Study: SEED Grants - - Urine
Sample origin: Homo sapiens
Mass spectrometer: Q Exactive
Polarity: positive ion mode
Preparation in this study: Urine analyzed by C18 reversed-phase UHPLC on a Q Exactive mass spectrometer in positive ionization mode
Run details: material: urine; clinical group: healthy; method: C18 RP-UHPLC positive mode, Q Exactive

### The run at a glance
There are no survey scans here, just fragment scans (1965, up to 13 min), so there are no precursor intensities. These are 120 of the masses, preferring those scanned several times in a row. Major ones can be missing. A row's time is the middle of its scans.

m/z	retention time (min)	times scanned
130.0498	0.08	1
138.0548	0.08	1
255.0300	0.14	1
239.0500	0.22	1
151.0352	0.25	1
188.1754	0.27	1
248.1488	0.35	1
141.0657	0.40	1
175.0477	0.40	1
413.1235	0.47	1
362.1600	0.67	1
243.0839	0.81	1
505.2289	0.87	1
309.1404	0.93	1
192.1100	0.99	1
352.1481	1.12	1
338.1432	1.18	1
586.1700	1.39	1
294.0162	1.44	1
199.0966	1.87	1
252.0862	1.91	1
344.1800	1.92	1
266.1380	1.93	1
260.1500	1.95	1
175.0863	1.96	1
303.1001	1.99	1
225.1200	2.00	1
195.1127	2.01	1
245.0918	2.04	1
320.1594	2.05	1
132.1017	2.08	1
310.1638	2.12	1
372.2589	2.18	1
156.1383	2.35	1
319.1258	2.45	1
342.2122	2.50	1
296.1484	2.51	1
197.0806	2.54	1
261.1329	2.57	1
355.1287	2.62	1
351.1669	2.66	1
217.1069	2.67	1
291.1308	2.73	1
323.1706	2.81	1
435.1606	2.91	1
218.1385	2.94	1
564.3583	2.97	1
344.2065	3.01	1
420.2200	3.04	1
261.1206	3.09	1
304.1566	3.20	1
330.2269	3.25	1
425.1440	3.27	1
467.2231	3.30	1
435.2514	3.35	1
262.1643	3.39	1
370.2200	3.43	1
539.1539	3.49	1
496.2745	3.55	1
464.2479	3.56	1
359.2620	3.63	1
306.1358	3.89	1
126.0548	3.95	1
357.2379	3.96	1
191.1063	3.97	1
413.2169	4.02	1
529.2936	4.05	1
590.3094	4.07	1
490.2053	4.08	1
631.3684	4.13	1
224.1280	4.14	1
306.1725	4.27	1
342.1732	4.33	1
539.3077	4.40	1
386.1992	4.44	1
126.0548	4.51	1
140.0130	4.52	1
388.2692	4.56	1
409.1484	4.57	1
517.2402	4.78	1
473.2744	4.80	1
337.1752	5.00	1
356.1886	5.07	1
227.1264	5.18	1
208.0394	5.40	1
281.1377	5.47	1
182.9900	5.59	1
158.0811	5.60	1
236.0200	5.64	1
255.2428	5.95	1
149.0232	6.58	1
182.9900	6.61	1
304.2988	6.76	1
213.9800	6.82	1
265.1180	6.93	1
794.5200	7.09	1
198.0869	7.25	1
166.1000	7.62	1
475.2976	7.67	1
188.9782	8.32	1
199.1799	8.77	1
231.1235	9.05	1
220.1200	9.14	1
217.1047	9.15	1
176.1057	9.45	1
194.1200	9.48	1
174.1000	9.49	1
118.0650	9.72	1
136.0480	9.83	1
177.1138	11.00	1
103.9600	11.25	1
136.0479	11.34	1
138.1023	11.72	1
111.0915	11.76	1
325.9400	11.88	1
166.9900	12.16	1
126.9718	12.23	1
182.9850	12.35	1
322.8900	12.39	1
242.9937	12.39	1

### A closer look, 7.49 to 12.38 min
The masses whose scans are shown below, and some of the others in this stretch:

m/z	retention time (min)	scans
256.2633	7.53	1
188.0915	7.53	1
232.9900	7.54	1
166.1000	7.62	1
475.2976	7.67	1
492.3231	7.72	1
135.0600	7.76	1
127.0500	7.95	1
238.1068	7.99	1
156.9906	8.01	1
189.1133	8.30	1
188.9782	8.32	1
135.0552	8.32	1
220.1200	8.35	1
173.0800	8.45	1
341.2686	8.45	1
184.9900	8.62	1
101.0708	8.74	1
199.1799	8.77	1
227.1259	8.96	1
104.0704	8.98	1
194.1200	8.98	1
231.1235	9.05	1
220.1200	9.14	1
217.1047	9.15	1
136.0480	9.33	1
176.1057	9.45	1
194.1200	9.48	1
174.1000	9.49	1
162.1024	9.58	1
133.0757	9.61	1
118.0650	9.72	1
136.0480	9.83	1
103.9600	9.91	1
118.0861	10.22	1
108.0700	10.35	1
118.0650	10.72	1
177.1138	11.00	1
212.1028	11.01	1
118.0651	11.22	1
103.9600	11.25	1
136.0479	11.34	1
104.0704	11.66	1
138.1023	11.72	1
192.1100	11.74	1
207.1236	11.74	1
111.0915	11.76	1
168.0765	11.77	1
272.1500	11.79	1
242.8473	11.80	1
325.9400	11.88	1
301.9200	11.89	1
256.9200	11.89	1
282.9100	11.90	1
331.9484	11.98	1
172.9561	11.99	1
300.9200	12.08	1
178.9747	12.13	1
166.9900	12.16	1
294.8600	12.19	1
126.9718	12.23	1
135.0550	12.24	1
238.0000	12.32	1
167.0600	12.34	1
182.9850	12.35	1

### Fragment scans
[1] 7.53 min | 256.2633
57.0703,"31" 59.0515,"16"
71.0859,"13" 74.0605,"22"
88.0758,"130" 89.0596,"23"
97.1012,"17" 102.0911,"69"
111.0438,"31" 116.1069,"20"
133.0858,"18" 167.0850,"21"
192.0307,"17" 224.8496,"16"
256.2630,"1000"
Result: Likely Palmitamide, CCCCCCCCCCCCCCCC(N)=O or a close isomer (C16H33NO, [M+H]+). Likely class: Fatty Acyls.
Peak formulas, by exact mass:
  256.2630 = C16H34NO+ (precursor)
  116.1069 = C6H14NO+
  102.0911 = C5H12NO+
  97.1012 = C7H13+
  88.0758 = C4H10NO+
  74.0605 = C3H8NO+
  71.0859 = C5H11+
  57.0703 = C4H9+

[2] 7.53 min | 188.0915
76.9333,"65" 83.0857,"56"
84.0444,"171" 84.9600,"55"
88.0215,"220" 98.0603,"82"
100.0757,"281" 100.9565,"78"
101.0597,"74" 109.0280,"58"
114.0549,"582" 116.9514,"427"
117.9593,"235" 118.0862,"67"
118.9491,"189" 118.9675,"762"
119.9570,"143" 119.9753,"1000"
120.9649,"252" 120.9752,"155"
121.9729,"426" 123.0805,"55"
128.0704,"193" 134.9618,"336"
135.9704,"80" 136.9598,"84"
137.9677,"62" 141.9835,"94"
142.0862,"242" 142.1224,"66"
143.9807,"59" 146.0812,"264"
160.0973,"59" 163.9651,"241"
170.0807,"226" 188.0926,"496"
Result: Best ion formula, uncertain: C8H14NO4+. Some main peaks are unassigned, so the spectrum may be mixed.

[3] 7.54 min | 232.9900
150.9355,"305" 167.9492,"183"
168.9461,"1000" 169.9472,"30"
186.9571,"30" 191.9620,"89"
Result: Likely inorganic or metal-containing ion.

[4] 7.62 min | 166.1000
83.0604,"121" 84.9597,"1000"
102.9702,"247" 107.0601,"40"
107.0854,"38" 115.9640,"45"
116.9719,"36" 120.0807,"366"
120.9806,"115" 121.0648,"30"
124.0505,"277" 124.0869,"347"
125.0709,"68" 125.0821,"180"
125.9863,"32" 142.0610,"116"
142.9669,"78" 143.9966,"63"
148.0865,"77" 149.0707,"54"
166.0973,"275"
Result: Ion C8H12N3O+, likely [M+H]+ of C8H11N3O; structure open.

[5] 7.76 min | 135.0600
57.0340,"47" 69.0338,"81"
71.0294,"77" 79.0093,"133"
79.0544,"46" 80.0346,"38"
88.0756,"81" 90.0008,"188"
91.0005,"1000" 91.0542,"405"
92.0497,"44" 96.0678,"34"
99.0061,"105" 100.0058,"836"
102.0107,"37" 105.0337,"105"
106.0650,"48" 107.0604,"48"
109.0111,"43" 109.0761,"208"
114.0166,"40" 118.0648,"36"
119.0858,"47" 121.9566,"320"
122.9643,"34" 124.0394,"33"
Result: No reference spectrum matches. Formula: undetermined. Fragments with one fitting formula: 88.0756 C4H10NO+.

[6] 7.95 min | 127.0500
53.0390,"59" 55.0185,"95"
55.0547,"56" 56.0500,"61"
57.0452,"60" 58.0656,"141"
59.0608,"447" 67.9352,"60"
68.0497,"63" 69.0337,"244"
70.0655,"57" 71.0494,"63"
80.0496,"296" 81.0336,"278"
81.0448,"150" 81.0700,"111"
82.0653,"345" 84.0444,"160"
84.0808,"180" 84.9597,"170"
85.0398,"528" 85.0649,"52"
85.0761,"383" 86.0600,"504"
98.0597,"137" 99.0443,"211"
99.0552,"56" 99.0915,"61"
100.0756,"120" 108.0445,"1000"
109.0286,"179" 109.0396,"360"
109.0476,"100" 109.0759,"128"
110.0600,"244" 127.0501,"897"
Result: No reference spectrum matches. Formula: undetermined. Neutral losses: H2O to 109.0396, C2H2O to 85.0398, HNCO to 84.0444, CH2O2 to 81.0448. Fragments with one fitting formula: 109.0396 C5H5N2O+, 99.0552 C4H7N2O+, 99.0443 C5H7O2+, 85.0398 C3H5N2O+, 84.0444 C4H6NO+, 81.0448 C4H5N2+, 81.0336 C5H5O+, 80.0496 C5H6N+, 71.0494 C4H7O+, 69.0337 C4H5O+, 68.0497 C4H6N+, 59.0608 C2H7N2+, 58.0656 C3H8N+, 57.0452 C2H5N2+, 56.0500 C3H6N+, 55.0547 C4H7+, 55.0185 C3H3O+, 53.0390 C4H5+.

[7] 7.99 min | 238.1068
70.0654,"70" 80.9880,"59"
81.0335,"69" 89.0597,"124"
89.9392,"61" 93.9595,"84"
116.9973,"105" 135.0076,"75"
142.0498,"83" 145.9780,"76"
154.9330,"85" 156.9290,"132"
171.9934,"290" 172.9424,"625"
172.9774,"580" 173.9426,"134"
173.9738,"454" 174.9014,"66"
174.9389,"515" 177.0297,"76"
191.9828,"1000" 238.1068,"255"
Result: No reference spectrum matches. Formula: undetermined. Fragments with one fitting formula: 142.0498 C6H8NO3+, 89.0597 C4H9O2+, 81.0335 C5H5O+, 70.0654 C4H8N+.

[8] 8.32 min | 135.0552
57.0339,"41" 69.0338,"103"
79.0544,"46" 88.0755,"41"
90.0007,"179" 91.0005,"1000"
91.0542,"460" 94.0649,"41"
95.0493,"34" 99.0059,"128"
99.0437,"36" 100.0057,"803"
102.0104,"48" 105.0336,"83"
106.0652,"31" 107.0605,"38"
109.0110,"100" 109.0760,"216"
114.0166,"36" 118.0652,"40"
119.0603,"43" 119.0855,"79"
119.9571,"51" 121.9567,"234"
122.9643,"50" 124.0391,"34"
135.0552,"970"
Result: Best ion formula, uncertain: C7H7N2O+. This ion alone may not settle the call.

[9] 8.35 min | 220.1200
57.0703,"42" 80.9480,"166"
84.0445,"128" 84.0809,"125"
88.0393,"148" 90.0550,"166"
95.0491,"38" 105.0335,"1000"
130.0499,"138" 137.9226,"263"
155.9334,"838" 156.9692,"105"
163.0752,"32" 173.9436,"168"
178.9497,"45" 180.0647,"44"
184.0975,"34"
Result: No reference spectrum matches. Formula: undetermined. Fragments with one fitting formula: 84.0809 C5H10N+, 84.0445 C4H6NO+.

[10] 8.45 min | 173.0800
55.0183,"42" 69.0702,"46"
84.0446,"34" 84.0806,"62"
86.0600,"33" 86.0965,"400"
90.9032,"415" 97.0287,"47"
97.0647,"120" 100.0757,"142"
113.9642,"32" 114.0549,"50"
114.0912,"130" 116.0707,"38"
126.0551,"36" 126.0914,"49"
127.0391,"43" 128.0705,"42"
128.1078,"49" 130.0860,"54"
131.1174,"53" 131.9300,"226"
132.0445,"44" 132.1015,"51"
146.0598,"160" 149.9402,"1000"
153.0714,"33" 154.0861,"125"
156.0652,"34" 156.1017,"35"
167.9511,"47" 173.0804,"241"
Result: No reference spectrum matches. Formula: undetermined. Fragments with one fitting formula: 100.0757 C5H10NO+, 97.0647 C6H9O+.

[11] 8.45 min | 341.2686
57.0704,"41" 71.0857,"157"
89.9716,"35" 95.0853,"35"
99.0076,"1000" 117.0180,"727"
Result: [M+H]+ of C20H36O4, probably Bis(2-ethylhexyl), CCCCC(CC)COC(=O)C=CC(=O)OCC(CC)CCCC. Likely class: Fatty Acyls.
Ranked candidates for C20H36O4 [M+H]+:
  0.80 Bis(2-ethylhexyl), CCCCC(CC)COC(=O)C=CC(=O)OCC(CC)CCCC
  0.20 not listed
Peak formulas, by exact mass:
  117.0180 = C4H5O4+
  99.0076 = C4H3O3+
  71.0857 = C5H11+
  57.0704 = C4H9+ (piece *CCCC)

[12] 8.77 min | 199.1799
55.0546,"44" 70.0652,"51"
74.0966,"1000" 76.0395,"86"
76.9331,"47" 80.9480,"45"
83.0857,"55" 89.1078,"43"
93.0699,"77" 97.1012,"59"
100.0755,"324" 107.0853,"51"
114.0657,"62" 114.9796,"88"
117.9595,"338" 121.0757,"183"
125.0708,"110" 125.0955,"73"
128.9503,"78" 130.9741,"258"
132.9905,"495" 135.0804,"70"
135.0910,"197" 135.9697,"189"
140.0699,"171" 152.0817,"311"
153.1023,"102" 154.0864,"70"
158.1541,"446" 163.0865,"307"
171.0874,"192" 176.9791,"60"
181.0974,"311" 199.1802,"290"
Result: Best ion formula, uncertain: C11H23N2O+. This scan alone may not settle the call. Some main peaks are unassigned, so the spectrum may be mixed.

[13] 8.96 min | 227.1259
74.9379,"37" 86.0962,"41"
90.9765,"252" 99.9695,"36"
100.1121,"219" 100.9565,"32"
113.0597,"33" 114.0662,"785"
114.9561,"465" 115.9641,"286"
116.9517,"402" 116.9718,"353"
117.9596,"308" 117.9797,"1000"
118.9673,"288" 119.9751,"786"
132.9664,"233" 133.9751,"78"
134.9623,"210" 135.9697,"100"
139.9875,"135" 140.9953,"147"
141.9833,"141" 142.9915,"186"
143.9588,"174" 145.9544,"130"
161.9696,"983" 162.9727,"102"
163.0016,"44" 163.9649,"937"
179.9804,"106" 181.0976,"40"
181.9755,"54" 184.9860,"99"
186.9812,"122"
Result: Likely inorganic or metal-containing ion.

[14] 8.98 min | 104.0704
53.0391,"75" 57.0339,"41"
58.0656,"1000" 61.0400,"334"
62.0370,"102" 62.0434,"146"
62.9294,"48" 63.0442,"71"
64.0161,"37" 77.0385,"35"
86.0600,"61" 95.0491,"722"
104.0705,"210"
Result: Ion C4H10NO2+, likely [M+H]+ of C4H9NO2; structure open.

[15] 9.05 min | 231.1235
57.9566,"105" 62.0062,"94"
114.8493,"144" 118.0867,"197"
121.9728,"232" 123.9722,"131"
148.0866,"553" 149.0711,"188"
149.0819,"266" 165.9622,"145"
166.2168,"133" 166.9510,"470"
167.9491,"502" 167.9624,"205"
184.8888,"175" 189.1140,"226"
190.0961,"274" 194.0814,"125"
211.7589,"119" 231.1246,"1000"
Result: Ion formula C12H15N4O+; adduct and structure open. This scan alone may not settle the call.

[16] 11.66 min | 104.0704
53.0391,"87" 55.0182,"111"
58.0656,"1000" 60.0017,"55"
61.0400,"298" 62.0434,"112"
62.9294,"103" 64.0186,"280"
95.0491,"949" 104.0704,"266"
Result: Ion C4H10NO2+, likely [M+H]+ of C4H9NO2; structure open.

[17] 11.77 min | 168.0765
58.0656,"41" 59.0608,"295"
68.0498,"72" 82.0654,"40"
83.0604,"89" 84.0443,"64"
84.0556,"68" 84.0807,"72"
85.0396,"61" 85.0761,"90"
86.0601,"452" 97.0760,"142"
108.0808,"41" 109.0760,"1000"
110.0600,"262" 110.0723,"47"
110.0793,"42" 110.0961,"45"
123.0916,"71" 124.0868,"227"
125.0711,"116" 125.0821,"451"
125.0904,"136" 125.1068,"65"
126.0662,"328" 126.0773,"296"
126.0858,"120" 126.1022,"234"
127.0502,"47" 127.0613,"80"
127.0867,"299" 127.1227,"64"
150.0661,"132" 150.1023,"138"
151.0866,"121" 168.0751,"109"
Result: Ion C7H10N3O2+, likely [M+H]+ of C7H9N3O2; structure open.
Peak formulas, by exact mass:
  168.0751 = C7H10N3O2+ (precursor)
  150.0661 = C7H8N3O+
  127.0502 = C5H7N2O2+
  126.0662 = C5H8N3O+
  125.0711 = C6H9N2O+
  124.0868 = C6H10N3+
  110.0600 = C6H8NO+
  109.0760 = C6H9N2+
  97.0760 = C5H9N2+
  86.0601 = C4H8NO+
  85.0761 = C4H9N2+
  85.0396 = C3H5N2O+
  84.0807 = C5H10N+
  84.0556 = C3H6N3+
  84.0443 = C4H6NO+
  83.0604 = C4H7N2+
  82.0654 = C5H8N+
  68.0498 = C4H6N+
  59.0608 = C2H7N2+
  58.0656 = C3H8N+

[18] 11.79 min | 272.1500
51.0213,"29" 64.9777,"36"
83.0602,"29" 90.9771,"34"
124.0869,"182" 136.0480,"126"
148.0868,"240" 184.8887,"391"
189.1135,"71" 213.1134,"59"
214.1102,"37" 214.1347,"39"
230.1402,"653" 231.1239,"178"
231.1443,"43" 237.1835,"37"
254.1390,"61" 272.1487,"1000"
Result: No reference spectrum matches. Formula: undetermined. Neutral losses: C2H2O to 230.1402. Fragments with one fitting formula: 148.0868 C8H10N3+, 124.0869 C6H10N3+.

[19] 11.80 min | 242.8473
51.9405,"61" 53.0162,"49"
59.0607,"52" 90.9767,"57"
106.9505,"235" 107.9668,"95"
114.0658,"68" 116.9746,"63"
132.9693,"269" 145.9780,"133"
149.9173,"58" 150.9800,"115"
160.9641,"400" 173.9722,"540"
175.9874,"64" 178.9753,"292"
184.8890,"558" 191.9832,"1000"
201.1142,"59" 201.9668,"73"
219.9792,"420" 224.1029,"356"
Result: Likely inorganic or metal-containing ion.

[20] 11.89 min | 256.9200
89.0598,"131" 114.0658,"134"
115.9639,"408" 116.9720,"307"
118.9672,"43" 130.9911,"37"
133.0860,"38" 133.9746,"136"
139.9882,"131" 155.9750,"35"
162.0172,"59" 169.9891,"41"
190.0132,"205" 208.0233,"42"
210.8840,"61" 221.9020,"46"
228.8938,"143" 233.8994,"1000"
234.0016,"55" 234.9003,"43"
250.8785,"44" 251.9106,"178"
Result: Likely inorganic or metal-containing ion.

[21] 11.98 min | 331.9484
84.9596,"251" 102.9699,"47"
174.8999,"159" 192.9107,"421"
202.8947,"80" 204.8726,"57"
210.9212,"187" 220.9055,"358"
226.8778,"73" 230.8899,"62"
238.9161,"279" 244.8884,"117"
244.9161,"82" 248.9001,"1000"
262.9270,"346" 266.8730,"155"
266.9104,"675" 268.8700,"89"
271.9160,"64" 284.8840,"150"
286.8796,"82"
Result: Likely inorganic or metal-containing ion.

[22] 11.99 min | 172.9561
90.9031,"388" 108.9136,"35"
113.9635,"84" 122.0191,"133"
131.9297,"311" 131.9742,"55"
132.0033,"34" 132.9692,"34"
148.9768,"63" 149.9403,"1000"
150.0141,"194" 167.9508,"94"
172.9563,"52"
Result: Likely inorganic or metal-containing ion.

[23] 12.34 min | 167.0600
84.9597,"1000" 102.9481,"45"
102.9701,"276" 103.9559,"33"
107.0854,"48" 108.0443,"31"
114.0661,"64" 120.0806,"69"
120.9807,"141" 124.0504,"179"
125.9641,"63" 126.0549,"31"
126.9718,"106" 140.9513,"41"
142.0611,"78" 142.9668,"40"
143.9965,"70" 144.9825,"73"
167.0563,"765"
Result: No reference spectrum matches. Formula: undetermined.

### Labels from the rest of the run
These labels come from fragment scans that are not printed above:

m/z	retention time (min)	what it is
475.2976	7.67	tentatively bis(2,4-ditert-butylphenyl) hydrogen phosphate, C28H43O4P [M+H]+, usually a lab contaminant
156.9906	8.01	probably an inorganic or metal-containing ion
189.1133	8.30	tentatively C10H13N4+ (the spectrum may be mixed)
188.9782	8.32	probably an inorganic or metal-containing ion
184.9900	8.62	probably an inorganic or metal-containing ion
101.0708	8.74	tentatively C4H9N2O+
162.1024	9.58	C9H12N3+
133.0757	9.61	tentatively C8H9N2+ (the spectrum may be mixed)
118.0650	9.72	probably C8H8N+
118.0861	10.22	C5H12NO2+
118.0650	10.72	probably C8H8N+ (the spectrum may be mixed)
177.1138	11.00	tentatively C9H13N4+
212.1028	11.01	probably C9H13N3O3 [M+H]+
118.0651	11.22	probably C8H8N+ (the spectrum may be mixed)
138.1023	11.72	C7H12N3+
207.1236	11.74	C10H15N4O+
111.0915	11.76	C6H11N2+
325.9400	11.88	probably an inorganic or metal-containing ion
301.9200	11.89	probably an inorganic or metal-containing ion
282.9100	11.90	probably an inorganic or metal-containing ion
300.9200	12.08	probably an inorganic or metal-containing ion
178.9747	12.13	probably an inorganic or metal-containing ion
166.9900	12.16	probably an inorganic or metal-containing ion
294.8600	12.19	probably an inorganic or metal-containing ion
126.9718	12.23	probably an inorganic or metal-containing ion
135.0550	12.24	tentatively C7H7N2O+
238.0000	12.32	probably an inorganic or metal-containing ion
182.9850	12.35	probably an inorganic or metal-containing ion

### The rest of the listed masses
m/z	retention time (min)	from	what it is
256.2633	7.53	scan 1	likely Palmitamide or an isomer, C16H33NO [M+H]+, usually a lab contaminant
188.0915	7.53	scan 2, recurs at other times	tentatively C8H14NO4+ (the spectrum may be mixed) (perhaps background, or a peak's tail)
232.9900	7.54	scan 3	probably an inorganic or metal-containing ion
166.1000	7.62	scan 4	probably C8H11N3O [M+H]+
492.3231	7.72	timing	probably [M+NH4]+ of the molecule that gives 475.2976 (C28H43O4P), usually a lab contaminant
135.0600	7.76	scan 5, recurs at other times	no label (perhaps background, or a peak's tail)
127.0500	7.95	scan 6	no label
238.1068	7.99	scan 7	no label
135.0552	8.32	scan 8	tentatively C7H7N2O+
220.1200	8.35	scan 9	no label
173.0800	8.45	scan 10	no label
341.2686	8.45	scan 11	likely Bis(2-ethylhexyl), C20H36O4 [M+H]+, usually a lab contaminant
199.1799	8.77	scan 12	tentatively C11H23N2O+ (the spectrum may be mixed)
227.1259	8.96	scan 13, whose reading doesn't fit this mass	no label
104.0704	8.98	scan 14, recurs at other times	probably C4H9NO2 [M+H]+ (perhaps background, or a peak's tail)
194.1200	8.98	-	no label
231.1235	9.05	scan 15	probably C12H15N4O+
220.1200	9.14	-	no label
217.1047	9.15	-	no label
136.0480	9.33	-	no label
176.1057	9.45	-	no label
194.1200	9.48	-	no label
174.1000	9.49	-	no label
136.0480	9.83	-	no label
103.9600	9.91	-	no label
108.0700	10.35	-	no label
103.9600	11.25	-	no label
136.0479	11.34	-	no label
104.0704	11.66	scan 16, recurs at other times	probably C4H9NO2 [M+H]+ (perhaps background, or a peak's tail)
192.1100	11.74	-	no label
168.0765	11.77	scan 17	probably C7H9N3O2 [M+H]+
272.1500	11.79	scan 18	no label
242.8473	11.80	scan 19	probably an inorganic or metal-containing ion
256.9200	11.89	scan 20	probably an inorganic or metal-containing ion
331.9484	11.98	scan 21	probably an inorganic or metal-containing ion
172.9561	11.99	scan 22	probably an inorganic or metal-containing ion
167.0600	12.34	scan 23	no label

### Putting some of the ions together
- At 7.67 min, 2 masses probably come from one molecule, tentatively bis(2,4-ditert-butylphenyl) hydrogen phosphate (C28H43O4P), usually a lab contaminant: 475.2976 [M+H]+ and 492.3231 [M+NH4]+.